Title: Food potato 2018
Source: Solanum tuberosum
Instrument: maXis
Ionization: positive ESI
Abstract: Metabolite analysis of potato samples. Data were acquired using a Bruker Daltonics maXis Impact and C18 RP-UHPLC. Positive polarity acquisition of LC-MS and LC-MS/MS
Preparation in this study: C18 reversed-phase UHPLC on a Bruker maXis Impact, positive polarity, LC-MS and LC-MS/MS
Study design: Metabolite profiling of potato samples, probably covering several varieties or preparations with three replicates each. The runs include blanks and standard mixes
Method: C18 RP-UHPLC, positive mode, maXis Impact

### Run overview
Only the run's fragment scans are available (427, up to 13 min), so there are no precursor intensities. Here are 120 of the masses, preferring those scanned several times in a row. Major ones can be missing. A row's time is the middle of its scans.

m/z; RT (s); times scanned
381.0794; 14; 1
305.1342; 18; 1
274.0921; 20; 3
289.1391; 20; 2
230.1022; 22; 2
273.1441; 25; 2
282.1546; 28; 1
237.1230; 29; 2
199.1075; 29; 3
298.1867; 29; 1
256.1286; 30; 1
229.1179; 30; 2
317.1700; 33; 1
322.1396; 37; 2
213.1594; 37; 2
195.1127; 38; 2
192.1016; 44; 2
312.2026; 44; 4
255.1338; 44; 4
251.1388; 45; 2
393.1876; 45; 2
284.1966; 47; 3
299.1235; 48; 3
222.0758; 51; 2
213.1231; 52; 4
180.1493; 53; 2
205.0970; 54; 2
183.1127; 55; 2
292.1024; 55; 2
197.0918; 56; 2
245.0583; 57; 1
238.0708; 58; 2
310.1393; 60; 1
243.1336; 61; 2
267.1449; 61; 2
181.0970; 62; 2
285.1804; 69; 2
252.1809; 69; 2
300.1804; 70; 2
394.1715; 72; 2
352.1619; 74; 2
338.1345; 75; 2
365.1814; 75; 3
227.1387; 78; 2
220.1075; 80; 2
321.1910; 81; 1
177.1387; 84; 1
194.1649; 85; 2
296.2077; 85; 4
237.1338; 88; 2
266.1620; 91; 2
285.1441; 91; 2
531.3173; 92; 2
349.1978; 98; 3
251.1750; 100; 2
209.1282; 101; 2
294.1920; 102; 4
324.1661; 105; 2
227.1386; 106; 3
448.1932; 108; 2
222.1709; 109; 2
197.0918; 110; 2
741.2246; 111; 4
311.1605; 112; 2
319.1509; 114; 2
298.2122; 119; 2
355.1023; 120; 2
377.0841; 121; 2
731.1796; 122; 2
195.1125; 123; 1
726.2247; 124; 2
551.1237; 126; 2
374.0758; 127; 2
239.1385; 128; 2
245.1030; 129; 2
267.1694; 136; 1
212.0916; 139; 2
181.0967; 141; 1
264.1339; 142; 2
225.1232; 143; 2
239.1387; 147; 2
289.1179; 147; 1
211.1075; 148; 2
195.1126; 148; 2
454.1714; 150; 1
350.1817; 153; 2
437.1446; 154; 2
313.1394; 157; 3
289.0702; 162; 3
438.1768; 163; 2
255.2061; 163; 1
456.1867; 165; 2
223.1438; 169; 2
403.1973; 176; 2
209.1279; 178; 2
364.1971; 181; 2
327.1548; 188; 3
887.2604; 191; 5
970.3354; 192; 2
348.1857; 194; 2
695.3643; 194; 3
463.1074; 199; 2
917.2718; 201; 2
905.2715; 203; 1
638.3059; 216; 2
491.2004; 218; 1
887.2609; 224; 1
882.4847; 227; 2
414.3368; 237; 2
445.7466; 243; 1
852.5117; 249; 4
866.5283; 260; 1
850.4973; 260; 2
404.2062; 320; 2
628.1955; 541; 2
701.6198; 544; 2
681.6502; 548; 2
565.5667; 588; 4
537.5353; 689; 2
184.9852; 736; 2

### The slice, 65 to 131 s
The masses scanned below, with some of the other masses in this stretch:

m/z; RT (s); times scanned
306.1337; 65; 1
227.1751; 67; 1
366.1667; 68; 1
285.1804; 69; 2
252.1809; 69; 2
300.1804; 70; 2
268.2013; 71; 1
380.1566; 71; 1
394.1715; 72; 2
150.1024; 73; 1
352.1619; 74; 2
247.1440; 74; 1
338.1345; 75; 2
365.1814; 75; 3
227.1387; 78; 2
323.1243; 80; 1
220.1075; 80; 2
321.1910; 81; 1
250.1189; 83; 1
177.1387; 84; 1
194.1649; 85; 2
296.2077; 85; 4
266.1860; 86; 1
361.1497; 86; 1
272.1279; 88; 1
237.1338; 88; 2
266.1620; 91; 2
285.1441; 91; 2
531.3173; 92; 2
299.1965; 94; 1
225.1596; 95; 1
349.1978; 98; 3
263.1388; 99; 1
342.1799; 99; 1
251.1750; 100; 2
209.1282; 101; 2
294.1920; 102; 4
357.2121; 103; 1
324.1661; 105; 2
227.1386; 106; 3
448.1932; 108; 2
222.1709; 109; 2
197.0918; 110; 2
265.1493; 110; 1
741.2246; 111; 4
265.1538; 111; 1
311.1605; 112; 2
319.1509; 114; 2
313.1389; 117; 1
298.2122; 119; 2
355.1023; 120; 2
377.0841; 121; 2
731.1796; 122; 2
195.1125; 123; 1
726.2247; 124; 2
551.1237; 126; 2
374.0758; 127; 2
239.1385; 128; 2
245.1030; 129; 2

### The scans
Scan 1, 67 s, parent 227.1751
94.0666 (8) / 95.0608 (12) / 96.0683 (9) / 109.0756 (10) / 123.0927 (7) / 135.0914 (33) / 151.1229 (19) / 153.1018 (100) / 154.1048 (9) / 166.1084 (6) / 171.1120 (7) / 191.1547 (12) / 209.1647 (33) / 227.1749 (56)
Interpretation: Ion formula C12H23N2O2+; adduct and structure open. (p = 0.99). Likely class: Azoles.
Peak formulas, by exact mass: 227.1749 = C12H23N2O2+ (precursor); 209.1647 = C12H21N2O+ (H2O lost); 191.1547 = C12H19N2+ (2 H2O lost); 171.1120 = C8H15N2O2+ (C4H8 lost); 153.1018 = C8H13N2O+ (C4H10O lost); 151.1229 = C9H15N2+ (C3H8O2 lost); 123.0927 = C7H11N2+; 109.0756 = C6H9N2+; 95.0608 = C5H7N2+

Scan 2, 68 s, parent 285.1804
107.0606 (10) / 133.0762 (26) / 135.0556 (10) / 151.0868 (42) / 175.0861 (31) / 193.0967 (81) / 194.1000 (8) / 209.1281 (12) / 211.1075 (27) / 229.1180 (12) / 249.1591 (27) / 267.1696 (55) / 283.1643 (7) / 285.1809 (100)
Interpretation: Best ion formula, uncertain: C14H25N2O4+. (p = 0.70).
Peak formulas, by exact mass: 285.1809 = C14H25N2O4+ (precursor); 267.1696 = C14H23N2O3+ (H2O lost); 249.1591 = C14H21N2O2+ (2 H2O lost); 229.1180 = C10H17N2O4+ (C4H8 lost); 211.1075 = C10H15N2O3+ (C4H10O lost); 209.1281 = C11H17N2O2+ (C3H8O2 lost); 151.0868 = C8H11N2O+; 135.0556 = C7H7N2O+; 133.0762 = C8H9N2+; 107.0606 = C6H7N2+

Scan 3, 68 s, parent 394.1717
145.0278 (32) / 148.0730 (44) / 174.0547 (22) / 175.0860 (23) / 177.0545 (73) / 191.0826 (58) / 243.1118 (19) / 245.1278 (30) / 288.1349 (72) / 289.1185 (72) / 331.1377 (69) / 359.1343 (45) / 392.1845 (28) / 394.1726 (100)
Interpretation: Best ion formula, uncertain: C17H24N5O6+. (p = 0.59).
Peak formulas, by exact mass: 394.1726 = C17H24N5O6+ (precursor); 359.1343 = C17H19N4O5+ (H2O + NH3 lost); 331.1377 = C16H19N4O4+ (CH5NO2 lost); 289.1185 = C15H17N2O4+; 288.1349 = C15H18N3O3+; 245.1278 = C14H17N2O2+; 243.1118 = C14H15N2O2+; 191.0826 = C10H11N2O2+; 177.0545 = C10H9O3+; 175.0860 = C10H11N2O+; 174.0547 = C10H8NO2+; 145.0278 = C9H5O2+

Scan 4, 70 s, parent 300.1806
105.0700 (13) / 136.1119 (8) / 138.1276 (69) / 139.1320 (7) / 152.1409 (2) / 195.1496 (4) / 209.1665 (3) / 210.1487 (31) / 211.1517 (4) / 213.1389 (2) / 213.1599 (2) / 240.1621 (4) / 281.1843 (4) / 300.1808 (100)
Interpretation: Precursor loses C6H10O5 to 138.1276. Fragments with one fitting formula: 138.1276 C9H16N+, 136.1119 C9H14N+, 105.0700 C8H9+. No confident formula. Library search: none.

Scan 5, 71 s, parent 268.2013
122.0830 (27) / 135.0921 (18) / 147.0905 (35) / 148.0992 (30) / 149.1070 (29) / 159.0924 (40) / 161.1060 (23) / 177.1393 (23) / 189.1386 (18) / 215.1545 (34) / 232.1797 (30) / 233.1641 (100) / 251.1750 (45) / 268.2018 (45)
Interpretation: Ion C14H26N3O2+, likely [M+H]+ of C14H25N3O2; structure open. (p = 0.85).
Peak formulas, by exact mass: 268.2018 = C14H26N3O2+ (precursor); 251.1750 = C14H23N2O2+ (NH3 lost); 233.1641 = C14H21N2O+ (H2O + NH3 lost); 232.1797 = C14H22N3+ (2 H2O lost); 215.1545 = C14H19N2+ (2 H2O + NH3 lost); 189.1386 = C12H17N2+; 177.1393 = C11H17N2+ (C3H9NO2 lost); 149.1070 = C9H13N2+

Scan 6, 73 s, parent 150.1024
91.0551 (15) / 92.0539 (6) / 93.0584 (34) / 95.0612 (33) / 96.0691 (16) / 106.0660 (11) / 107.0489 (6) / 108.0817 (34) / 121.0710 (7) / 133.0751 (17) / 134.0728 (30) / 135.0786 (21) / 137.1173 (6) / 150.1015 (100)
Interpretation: Ion C8H12N3+, likely [M+H]+ of C8H11N3; structure open. (p = 0.86).
Candidates for C8H11N3 [M+H]+, with the chance of each: 4-[(1Z)-buta-1,3-dienyl]-5-methyl-1H-imidazol-2-amine, C=CC=Cc1nc(N)[nH]c1C 0.07; 4-ethylidene-5-prop-2-enylidene-1H-imidazol-2-amine, C=CC=c1[nH]c(N)nc1=CC 0.06; something else 0.87
Peak formulas, by exact mass: 150.1015 = C8H12N3+ (precursor); 133.0751 = C8H9N2+ (NH3 lost); 108.0817 = C7H10N+ (CH2N2 lost); 106.0660 = C7H8N+ (CH4N2 lost); 95.0612 = C5H7N2+ (C3H5N lost); 91.0551 = C7H7+ (CH5N3 lost)

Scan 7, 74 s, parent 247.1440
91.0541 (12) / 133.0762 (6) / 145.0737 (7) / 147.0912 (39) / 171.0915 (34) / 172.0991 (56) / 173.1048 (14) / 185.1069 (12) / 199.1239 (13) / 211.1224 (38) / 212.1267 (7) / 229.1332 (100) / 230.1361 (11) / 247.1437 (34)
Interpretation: Ion formula C14H19N2O2+; adduct and structure open. (p = 0.99).
Peak formulas, by exact mass: 247.1437 = C14H19N2O2+ (precursor); 229.1332 = C14H17N2O+ (H2O lost); 211.1224 = C14H15N2+ (2 H2O lost); 199.1239 = C13H15N2+ (CH4O2 lost); 185.1069 = C12H13N2+ (C2H6O2 lost); 171.0915 = C11H11N2+ (C3H8O2 lost); 133.0762 = C8H9N2+; 91.0541 = C7H7+

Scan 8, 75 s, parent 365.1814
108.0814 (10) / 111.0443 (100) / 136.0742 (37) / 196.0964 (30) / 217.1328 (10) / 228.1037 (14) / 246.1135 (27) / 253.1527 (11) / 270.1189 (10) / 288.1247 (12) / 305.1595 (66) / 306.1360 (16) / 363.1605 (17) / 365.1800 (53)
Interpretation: Best ion formula, uncertain: C17H25N4O5+. (p = 0.56).
Peak formulas, by exact mass: 365.1800 = C17H25N4O5+ (precursor); 306.1360 = C16H20NO5+ (CH5N3 lost); 305.1595 = C15H21N4O3+ (C2H4O2 lost); 288.1247 = C16H18NO4+ (CH7N3O lost); 253.1527 = C13H21N2O3+; 246.1135 = C14H16NO3+; 228.1037 = C14H14NO2+; 217.1328 = C13H17N2O+; 196.0964 = C10H14NO3+; 111.0443 = C6H7O2+; 108.0814 = C7H10N+

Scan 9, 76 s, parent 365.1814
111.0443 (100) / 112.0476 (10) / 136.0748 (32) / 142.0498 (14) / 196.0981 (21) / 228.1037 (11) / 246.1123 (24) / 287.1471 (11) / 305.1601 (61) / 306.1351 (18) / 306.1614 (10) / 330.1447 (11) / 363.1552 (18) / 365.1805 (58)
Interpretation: Best ion formula, uncertain: C17H25N4O5+. (p = 0.56).
Peak formulas, by exact mass: 365.1805 = C17H25N4O5+ (precursor); 330.1447 = C17H20N3O4+ (H2O + NH3 lost); 306.1351 = C16H20NO5+ (CH5N3 lost); 305.1601 = C15H21N4O3+ (C2H4O2 lost); 246.1123 = C14H16NO3+; 228.1037 = C14H14NO2+; 196.0981 = C10H14NO3+; 142.0498 = C6H8NO3+; 136.0748 = C8H10NO+; 111.0443 = C6H7O2+

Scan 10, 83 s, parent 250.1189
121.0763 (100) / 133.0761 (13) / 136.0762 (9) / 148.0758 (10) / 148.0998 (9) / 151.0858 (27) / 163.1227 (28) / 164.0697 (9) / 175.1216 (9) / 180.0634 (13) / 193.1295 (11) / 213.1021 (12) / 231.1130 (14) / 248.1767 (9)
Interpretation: Precursor loses C5H7NO3 to 121.0763. Ranked ion formulas (unconfirmed): C12H16N3O3+, score 0.46. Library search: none.

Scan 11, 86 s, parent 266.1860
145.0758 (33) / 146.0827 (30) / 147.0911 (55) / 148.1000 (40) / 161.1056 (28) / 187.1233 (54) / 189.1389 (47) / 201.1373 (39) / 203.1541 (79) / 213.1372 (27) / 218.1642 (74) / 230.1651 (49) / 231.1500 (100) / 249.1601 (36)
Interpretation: Best ion formula, uncertain: C14H24N3O2+. (p = 0.56).
Peak formulas, by exact mass: 249.1601 = C14H21N2O2+ (NH3 lost); 231.1500 = C14H19N2O+ (H2O + NH3 lost); 230.1651 = C14H20N3+ (2 H2O lost); 218.1642 = C13H20N3+ (CH4O2 lost); 213.1372 = C14H17N2+ (2 H2O + NH3 lost); 203.1541 = C13H19N2+ (CH5NO2 lost); 201.1373 = C13H17N2+; 189.1389 = C12H17N2+ (C2H7NO2 lost); 187.1233 = C12H15N2+; 161.1056 = C10H13N2+; 145.0758 = C9H9N2+

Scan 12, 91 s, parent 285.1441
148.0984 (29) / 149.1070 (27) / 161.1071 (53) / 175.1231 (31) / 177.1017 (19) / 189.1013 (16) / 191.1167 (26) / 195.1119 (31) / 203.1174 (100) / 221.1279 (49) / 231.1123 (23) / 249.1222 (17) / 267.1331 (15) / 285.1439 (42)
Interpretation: Ion C13H21N2O5+, likely [M+H]+ of C13H20N2O5; structure open. (p = 0.93).
Peak formulas, by exact mass: 285.1439 = C13H21N2O5+ (precursor); 267.1331 = C13H19N2O4+ (H2O lost); 249.1222 = C13H17N2O3+ (2 H2O lost); 231.1123 = C13H15N2O2+ (3 H2O lost); 221.1279 = C12H17N2O2+ (CH2O2 + H2O lost); 203.1174 = C12H15N2O+; 195.1119 = C10H15N2O2+ (C3H6O3 lost); 191.1167 = C11H15N2O+ (C2H6O4 lost); 189.1013 = C11H13N2O+; 177.1017 = C10H13N2O+; 175.1231 = C11H15N2+; 161.1071 = C10H13N2+; 149.1070 = C9H13N2+

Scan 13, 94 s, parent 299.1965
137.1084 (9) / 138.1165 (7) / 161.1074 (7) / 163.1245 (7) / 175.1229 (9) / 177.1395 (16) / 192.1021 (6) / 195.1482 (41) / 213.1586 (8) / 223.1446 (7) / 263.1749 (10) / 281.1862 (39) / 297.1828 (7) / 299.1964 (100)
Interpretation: C15H27N2O4+ fits the precursor's mass; [M+H]+ of C15H26N2O4. Structure not assigned.
Peak formulas, by exact mass: 299.1964 = C15H27N2O4+ (precursor); 281.1862 = C15H25N2O3+ (H2O lost); 263.1749 = C15H23N2O2+ (2 H2O lost); 223.1446 = C12H19N2O2+ (C3H8O2 lost); 213.1586 = C11H21N2O2+ (C4H6O2 lost); 195.1482 = C11H19N2O+; 177.1395 = C11H17N2+; 161.1074 = C10H13N2+; 137.1084 = C8H13N2+

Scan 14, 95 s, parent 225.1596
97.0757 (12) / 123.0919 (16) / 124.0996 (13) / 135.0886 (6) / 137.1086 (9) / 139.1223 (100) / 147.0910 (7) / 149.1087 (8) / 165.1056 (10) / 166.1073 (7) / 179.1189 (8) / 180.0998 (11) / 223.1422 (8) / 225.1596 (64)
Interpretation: Ion C12H21N2O2+, likely [M+H]+ of C12H20N2O2; structure open. (p = 0.93).
Peak formulas, by exact mass: 225.1596 = C12H21N2O2+ (precursor); 179.1189 = C10H15N2O+ (C2H6O lost); 139.1223 = C8H15N2+ (C4H6O2 lost); 137.1086 = C8H13N2+ (C4H8O2 lost); 123.0919 = C7H11N2+; 97.0757 = C5H9N2+

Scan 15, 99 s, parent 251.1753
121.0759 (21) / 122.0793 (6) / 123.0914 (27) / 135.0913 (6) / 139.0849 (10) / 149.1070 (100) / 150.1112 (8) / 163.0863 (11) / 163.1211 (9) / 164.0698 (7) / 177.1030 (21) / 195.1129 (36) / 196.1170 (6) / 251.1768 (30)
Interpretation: Ion C14H23N2O2+, likely [M+H]+ of C14H22N2O2; structure open. (p = 0.85).
Candidates for C14H22N2O2 [M+H]+, with the chance of each: 4-[6-(dimethylamino)-3-pyridinyl]-2,2-dimethyloxan-4-ol, CN(C)c1ccc(C2(O)CCOC(C)(C)C2)cn1 0.13; something else 0.87
Peak formulas, by exact mass: 251.1768 = C14H23N2O2+ (precursor); 195.1129 = C10H15N2O2+ (C4H8 lost); 177.1030 = C10H13N2O+ (C4H10O lost); 164.0698 = C9H10NO2+ (C5H13N lost); 163.1211 = C10H15N2+ (C4H8O2 lost); 163.0863 = C9H11N2O+ (C5H12O lost); 149.1070 = C9H13N2+; 139.0849 = C7H11N2O+; 123.0914 = C7H11N2+; 121.0759 = C7H9N2+

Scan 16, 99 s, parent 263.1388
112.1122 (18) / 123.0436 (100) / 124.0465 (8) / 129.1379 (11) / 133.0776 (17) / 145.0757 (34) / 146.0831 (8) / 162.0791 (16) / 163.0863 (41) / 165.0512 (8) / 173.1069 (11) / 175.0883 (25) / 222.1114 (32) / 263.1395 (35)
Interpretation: Best ion formula, uncertain: C14H19N2O3+. (p = 0.63).
Peak formulas, by exact mass: 263.1395 = C14H19N2O3+ (precursor); 222.1114 = C12H16NO3+ (C2H3N lost); 173.1069 = C11H13N2+ (C3H6O3 lost); 163.0863 = C9H11N2O+; 145.0757 = C9H9N2+; 123.0436 = C7H7O2+; 112.1122 = C7H14N+

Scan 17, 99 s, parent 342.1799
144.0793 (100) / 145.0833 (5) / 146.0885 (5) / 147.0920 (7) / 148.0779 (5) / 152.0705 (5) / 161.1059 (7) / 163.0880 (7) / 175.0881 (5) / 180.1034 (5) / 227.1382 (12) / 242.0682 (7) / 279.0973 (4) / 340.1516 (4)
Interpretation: Best ion formula, uncertain: C19H24N3O3+. (p = 0.65).
Peak formulas, by exact mass: 227.1382 = C11H19N2O3+; 161.1059 = C10H13N2+; 152.0705 = C8H10NO2+; 144.0793 = C10H10N+

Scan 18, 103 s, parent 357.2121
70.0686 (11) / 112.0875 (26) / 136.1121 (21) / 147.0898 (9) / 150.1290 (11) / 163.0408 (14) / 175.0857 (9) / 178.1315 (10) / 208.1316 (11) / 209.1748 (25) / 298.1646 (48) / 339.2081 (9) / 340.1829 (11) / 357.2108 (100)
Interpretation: Ion C16H29N4O5+, likely [M+H]+ of C16H28N4O5; structure open. (p = 0.83).
Peak formulas, by exact mass: 357.2108 = C16H29N4O5+ (precursor); 340.1829 = C16H26N3O5+ (NH3 lost); 298.1646 = C15H24NO5+ (CH5N3 lost); 209.1748 = C11H21N4+; 175.0857 = C10H11N2O+; 150.1290 = C10H16N+; 136.1121 = C9H14N+; 112.0875 = C5H10N3+

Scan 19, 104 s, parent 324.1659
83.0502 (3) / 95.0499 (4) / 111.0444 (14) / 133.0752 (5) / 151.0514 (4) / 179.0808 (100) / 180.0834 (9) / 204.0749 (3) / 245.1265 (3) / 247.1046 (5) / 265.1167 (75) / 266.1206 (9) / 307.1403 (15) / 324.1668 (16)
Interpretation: Precursor loses NH3 to 307.1403. Ranked ion formulas (unconfirmed): C17H23N3NaO2+, score 0.09. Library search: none.

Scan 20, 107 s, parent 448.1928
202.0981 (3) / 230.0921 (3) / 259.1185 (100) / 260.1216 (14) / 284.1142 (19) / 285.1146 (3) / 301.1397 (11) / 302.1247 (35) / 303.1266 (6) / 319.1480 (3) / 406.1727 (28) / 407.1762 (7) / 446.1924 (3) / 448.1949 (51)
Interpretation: Tentatively NC1=NC2NCC(CNc3ccc(C(=O)NC(CCC(=O)O)C(=O)O)cc3)NC2C(=O)N1 (C19H25N7O6, [M+H]+). (p = 0.58). Likely class: Carboxylic acids and derivatives.
Candidates for C19H25N7O6 [M+H]+, with the chance of each: NC1=NC2NCC(CNc3ccc(C(=O)NC(CCC(=O)O)C(=O)O)cc3)NC2C(=O)N1 0.58; something else 0.42
Peak formulas, by exact mass: 448.1949 = C19H26N7O6+ (precursor); 406.1727 = C18H24N5O6+ (CH2N2 lost); 302.1247 = C14H16N5O3+

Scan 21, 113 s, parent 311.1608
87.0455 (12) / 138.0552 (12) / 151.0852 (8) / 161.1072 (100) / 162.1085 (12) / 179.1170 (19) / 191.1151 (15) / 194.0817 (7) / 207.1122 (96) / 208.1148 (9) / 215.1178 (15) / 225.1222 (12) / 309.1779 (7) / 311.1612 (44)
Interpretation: Precursor loses C5H8O4 to 179.1170. Ranked ion formulas (unconfirmed): C15H23N2O5+, score 0.20. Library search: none.

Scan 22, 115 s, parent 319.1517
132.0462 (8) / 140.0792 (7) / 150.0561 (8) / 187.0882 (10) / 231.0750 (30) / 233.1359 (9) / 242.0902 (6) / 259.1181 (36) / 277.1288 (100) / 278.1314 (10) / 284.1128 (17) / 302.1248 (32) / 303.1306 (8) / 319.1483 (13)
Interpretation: Best ion formula, uncertain: C14H19N6O3+. A better scan would help confirm this. (p = 0.75).
Peak formulas, by exact mass: 319.1483 = C14H19N6O3+ (precursor); 302.1248 = C14H16N5O3+ (NH3 lost); 284.1128 = C14H14N5O2+ (H2O + NH3 lost); 277.1288 = C13H17N4O3+ (CH2N2 lost); 259.1181 = C13H15N4O2+ (CH4N2O lost); 231.0750 = C12H11N2O3+ (C2H8N4 lost); 150.0561 = C8H8NO2+

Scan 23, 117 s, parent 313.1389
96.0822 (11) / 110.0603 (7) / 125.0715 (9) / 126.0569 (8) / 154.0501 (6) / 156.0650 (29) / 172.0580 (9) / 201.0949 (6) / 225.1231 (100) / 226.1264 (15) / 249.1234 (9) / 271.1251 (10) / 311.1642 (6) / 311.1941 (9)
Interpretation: Ion C14H21N2O6+, likely [M+H]+ of C14H20N2O6; structure open. A better scan would help confirm this. (p = 0.71).
Peak formulas, by exact mass: 249.1234 = C13H17N2O3+ (CH2O2 + H2O lost); 225.1231 = C11H17N2O3+ (C3H4O3 lost); 156.0650 = C7H10NO3+; 154.0501 = C7H8NO3+; 125.0715 = C6H9N2O+; 110.0603 = C6H8NO+; 96.0822 = C6H10N+

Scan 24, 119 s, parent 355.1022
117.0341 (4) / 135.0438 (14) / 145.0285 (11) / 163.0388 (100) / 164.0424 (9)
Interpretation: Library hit: Chlorogenic Acid; C16H18O9; [M+H]+; O=C(C=Cc1ccc(O)c(O)c1)OC1CC(O)(C(=O)O)CC(O)C1O. Ambiguous: Cryptochlorogenic acid (O=C(C=Cc1ccc(O)c(O)c1)OC1C(O)CC(O)(C(=O)O)CC1O) fits too. (Organooxygen compounds).
Peak formulas, by exact mass: 163.0388 = C9H7O3+; 145.0285 = C9H5O2+; 135.0438 = C8H7O2+; 117.0341 = C8H5O+

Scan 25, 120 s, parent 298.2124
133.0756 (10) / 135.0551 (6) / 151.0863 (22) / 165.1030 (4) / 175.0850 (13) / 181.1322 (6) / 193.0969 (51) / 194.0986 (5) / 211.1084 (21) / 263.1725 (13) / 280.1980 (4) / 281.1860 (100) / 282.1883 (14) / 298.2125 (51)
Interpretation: Ion formula C15H28N3O3+; adduct and structure open. (p = 0.99).
Peak formulas, by exact mass: 298.2125 = C15H28N3O3+ (precursor); 281.1860 = C15H25N2O3+ (NH3 lost); 263.1725 = C15H23N2O2+ (H2O + NH3 lost); 211.1084 = C10H15N2O3+ (C5H13N lost); 181.1322 = C10H17N2O+; 151.0863 = C8H11N2O+; 135.0551 = C7H7N2O+; 133.0756 = C8H9N2+

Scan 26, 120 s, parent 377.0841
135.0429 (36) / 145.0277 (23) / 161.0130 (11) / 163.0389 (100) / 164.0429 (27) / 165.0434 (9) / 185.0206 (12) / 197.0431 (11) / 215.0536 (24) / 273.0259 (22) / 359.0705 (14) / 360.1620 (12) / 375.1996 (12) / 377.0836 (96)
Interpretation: Elutes with scan 24, and the two masses fit one molecule, C16H18O9, as [M+H]+ there and [M+Na]+ here. Tentatively Chlorogenic Acid, O=C(C=Cc1ccc(O)c(O)c1)OC1CC(O)(C(=O)O)CC(O)C1O (C16H18O9, [M+Na]+). (p = 0.53).
Candidates for C16H18O9 [M+Na]+, with the chance of each: Chlorogenic Acid, O=C(C=Cc1ccc(O)c(O)c1)OC1CC(O)(C(=O)O)CC(O)C1O 0.53; Cryptochlorogenic acid, O=C(C=Cc1ccc(O)c(O)c1)OC1C(O)CC(O)(C(=O)O)CC1O 0.13; 1-Caffeoylquinic acid, O=C(C=Cc1ccc(O)c(O)c1)OC1(C(=O)O)CC(O)C(O)C(O)C1 0.05; something else 0.29
Peak formulas, by exact mass: 377.0836 = C16H18NaO9+ (precursor); 359.0705 = C16H16NaO8+ (H2O lost); 273.0259 = C10H9O9+; 185.0206 = C9H6NaO3+; 163.0389 = C9H7O3+; 145.0277 = C9H5O2+

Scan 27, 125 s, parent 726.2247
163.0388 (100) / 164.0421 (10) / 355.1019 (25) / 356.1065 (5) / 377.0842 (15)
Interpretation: Appears at about the same time as scan 24, and together they fit one molecule, C16H18O9, as [M+H]+ there and [2M+NH4]+ here. Tentatively Chlorogenic Acid, O=C(C=Cc1ccc(O)c(O)c1)OC1CC(O)(C(=O)O)CC(O)C1O or a related isomer (C16H18O9, [2M+NH4]+). Another ion of the same compound would help confirm this. (p = 0.53).
Peak formulas, by exact mass: 377.0842 = C18H17O9+; 355.1019 = C16H19O9+; 163.0388 = C9H7O3+

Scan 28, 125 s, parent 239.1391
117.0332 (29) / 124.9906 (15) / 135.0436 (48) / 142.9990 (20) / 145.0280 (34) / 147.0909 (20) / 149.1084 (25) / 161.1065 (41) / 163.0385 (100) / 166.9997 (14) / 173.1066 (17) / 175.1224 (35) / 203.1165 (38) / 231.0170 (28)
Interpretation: Ion C12H19N2O3+, likely [M+H]+ of C12H18N2O3; structure open. (p = 0.93).
Candidates for C12H18N2O3 [M+H]+, with the chance of each: OCC(O)C(O)Cc1cnc2c(n1)CCCC2 (in silico) 0.13; Cc1cc(C2CC(O)C(CO)O2)c(C)nc1N 0.04; something else 0.83
Peak formulas, by exact mass: 203.1165 = C12H15N2O+ (2 H2O lost); 175.1224 = C11H15N2+ (CH2O2 + H2O lost); 173.1066 = C11H13N2+; 161.1065 = C10H13N2+ (C2H6O3 lost); 149.1084 = C9H13N2+ (C3H6O3 lost); 135.0436 = C8H7O2+; 117.0332 = C8H5O+

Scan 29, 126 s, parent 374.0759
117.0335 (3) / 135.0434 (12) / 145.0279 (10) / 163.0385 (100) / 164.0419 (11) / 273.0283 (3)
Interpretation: Ranked ion formulas (unconfirmed): C20H12N3O5+, score 0.33. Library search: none.

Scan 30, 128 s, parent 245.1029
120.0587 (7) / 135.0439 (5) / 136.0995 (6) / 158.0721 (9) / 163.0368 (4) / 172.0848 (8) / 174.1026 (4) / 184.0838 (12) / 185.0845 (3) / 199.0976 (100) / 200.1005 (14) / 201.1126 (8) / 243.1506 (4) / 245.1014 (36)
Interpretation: Ion C12H13N4O2+, likely [M+H]+ of C12H12N4O2; structure open. (p = 0.86).
Peak formulas, by exact mass: 245.1014 = C12H13N4O2+ (precursor); 201.1126 = C11H13N4+ (CO2 lost); 199.0976 = C11H11N4+ (CH2O2 lost); 135.0439 = C8H7O2+

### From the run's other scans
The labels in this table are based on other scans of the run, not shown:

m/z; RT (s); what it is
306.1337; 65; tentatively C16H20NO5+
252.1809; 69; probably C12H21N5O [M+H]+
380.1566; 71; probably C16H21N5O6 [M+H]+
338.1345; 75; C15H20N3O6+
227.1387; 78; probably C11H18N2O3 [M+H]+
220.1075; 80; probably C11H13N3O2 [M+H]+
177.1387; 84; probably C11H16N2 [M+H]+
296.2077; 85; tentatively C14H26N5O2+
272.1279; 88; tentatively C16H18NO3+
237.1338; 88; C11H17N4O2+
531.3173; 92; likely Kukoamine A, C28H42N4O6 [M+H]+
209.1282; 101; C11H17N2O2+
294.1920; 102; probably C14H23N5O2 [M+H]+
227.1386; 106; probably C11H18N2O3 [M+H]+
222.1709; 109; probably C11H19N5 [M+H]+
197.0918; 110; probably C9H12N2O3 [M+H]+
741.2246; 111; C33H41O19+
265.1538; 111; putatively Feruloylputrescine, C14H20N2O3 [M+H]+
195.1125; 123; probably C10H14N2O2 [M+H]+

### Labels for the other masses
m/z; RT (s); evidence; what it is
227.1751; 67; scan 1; C12H23N2O2+
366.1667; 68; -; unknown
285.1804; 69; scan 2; tentatively C14H25N2O4+
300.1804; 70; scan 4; unknown
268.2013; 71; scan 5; probably C14H25N3O2 [M+H]+
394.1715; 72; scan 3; tentatively C17H24N5O6+
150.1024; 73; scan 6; probably C8H11N3 [M+H]+
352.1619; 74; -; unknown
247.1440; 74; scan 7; C14H19N2O2+
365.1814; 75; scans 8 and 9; tentatively C17H25N4O5+
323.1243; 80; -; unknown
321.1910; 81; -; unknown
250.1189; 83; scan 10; unknown
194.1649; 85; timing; probably [M+NH4]+ of the molecule that gives 177.1387 (C11H16N2)
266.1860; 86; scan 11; tentatively C14H24N3O2+
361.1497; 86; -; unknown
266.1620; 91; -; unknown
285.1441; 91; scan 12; probably C13H20N2O5 [M+H]+
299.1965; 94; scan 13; probably C15H26N2O4 [M+H]+
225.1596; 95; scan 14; probably C12H20N2O2 [M+H]+
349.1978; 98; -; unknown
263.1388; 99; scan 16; tentatively C14H19N2O3+
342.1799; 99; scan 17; tentatively C19H24N3O3+
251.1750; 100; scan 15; probably C14H22N2O2 [M+H]+
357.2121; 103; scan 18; probably C16H28N4O5 [M+H]+
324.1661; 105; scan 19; unknown
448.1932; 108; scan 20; tentatively NC1=NC2NCC(CNc3ccc(C(=O)NC(CCC(=O)O)C(=O)O)cc3)NC2C(=O)N1, C19H25N7O6 [M+H]+
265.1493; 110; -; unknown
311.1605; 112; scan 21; unknown
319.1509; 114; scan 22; tentatively C14H19N6O3+
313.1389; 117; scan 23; probably C14H20N2O6 [M+H]+
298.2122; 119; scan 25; C15H28N3O3+
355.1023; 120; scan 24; putatively Chlorogenic Acid or an isomer, C16H18O9 [M+H]+
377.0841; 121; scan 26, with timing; probably [M+Na]+ of the molecule that gives 355.1023 (putatively Chlorogenic Acid or an isomer)
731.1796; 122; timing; probably [2M+Na]+ of the molecule that gives 355.1023 (putatively Chlorogenic Acid or an isomer)
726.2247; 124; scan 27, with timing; probably [2M+NH4]+ of the molecule that gives 355.1023 (putatively Chlorogenic Acid or an isomer)
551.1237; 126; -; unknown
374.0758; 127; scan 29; unknown
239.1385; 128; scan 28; probably C12H18N2O3 [M+H]+
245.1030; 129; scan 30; probably C12H12N4O2 [M+H]+

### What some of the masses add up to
- At 84 s, 2 masses probably come from one molecule, C11H16N2: 177.1387 [M+H]+ and 194.1649 [M+NH4]+.
- At 120 s, 4 masses probably come from one molecule, putatively Chlorogenic Acid or an isomer (C16H18O9): 355.1023 [M+H]+, 377.0841 [M+Na]+, 731.1796 [2M+Na]+ and 726.2247 [2M+NH4]+.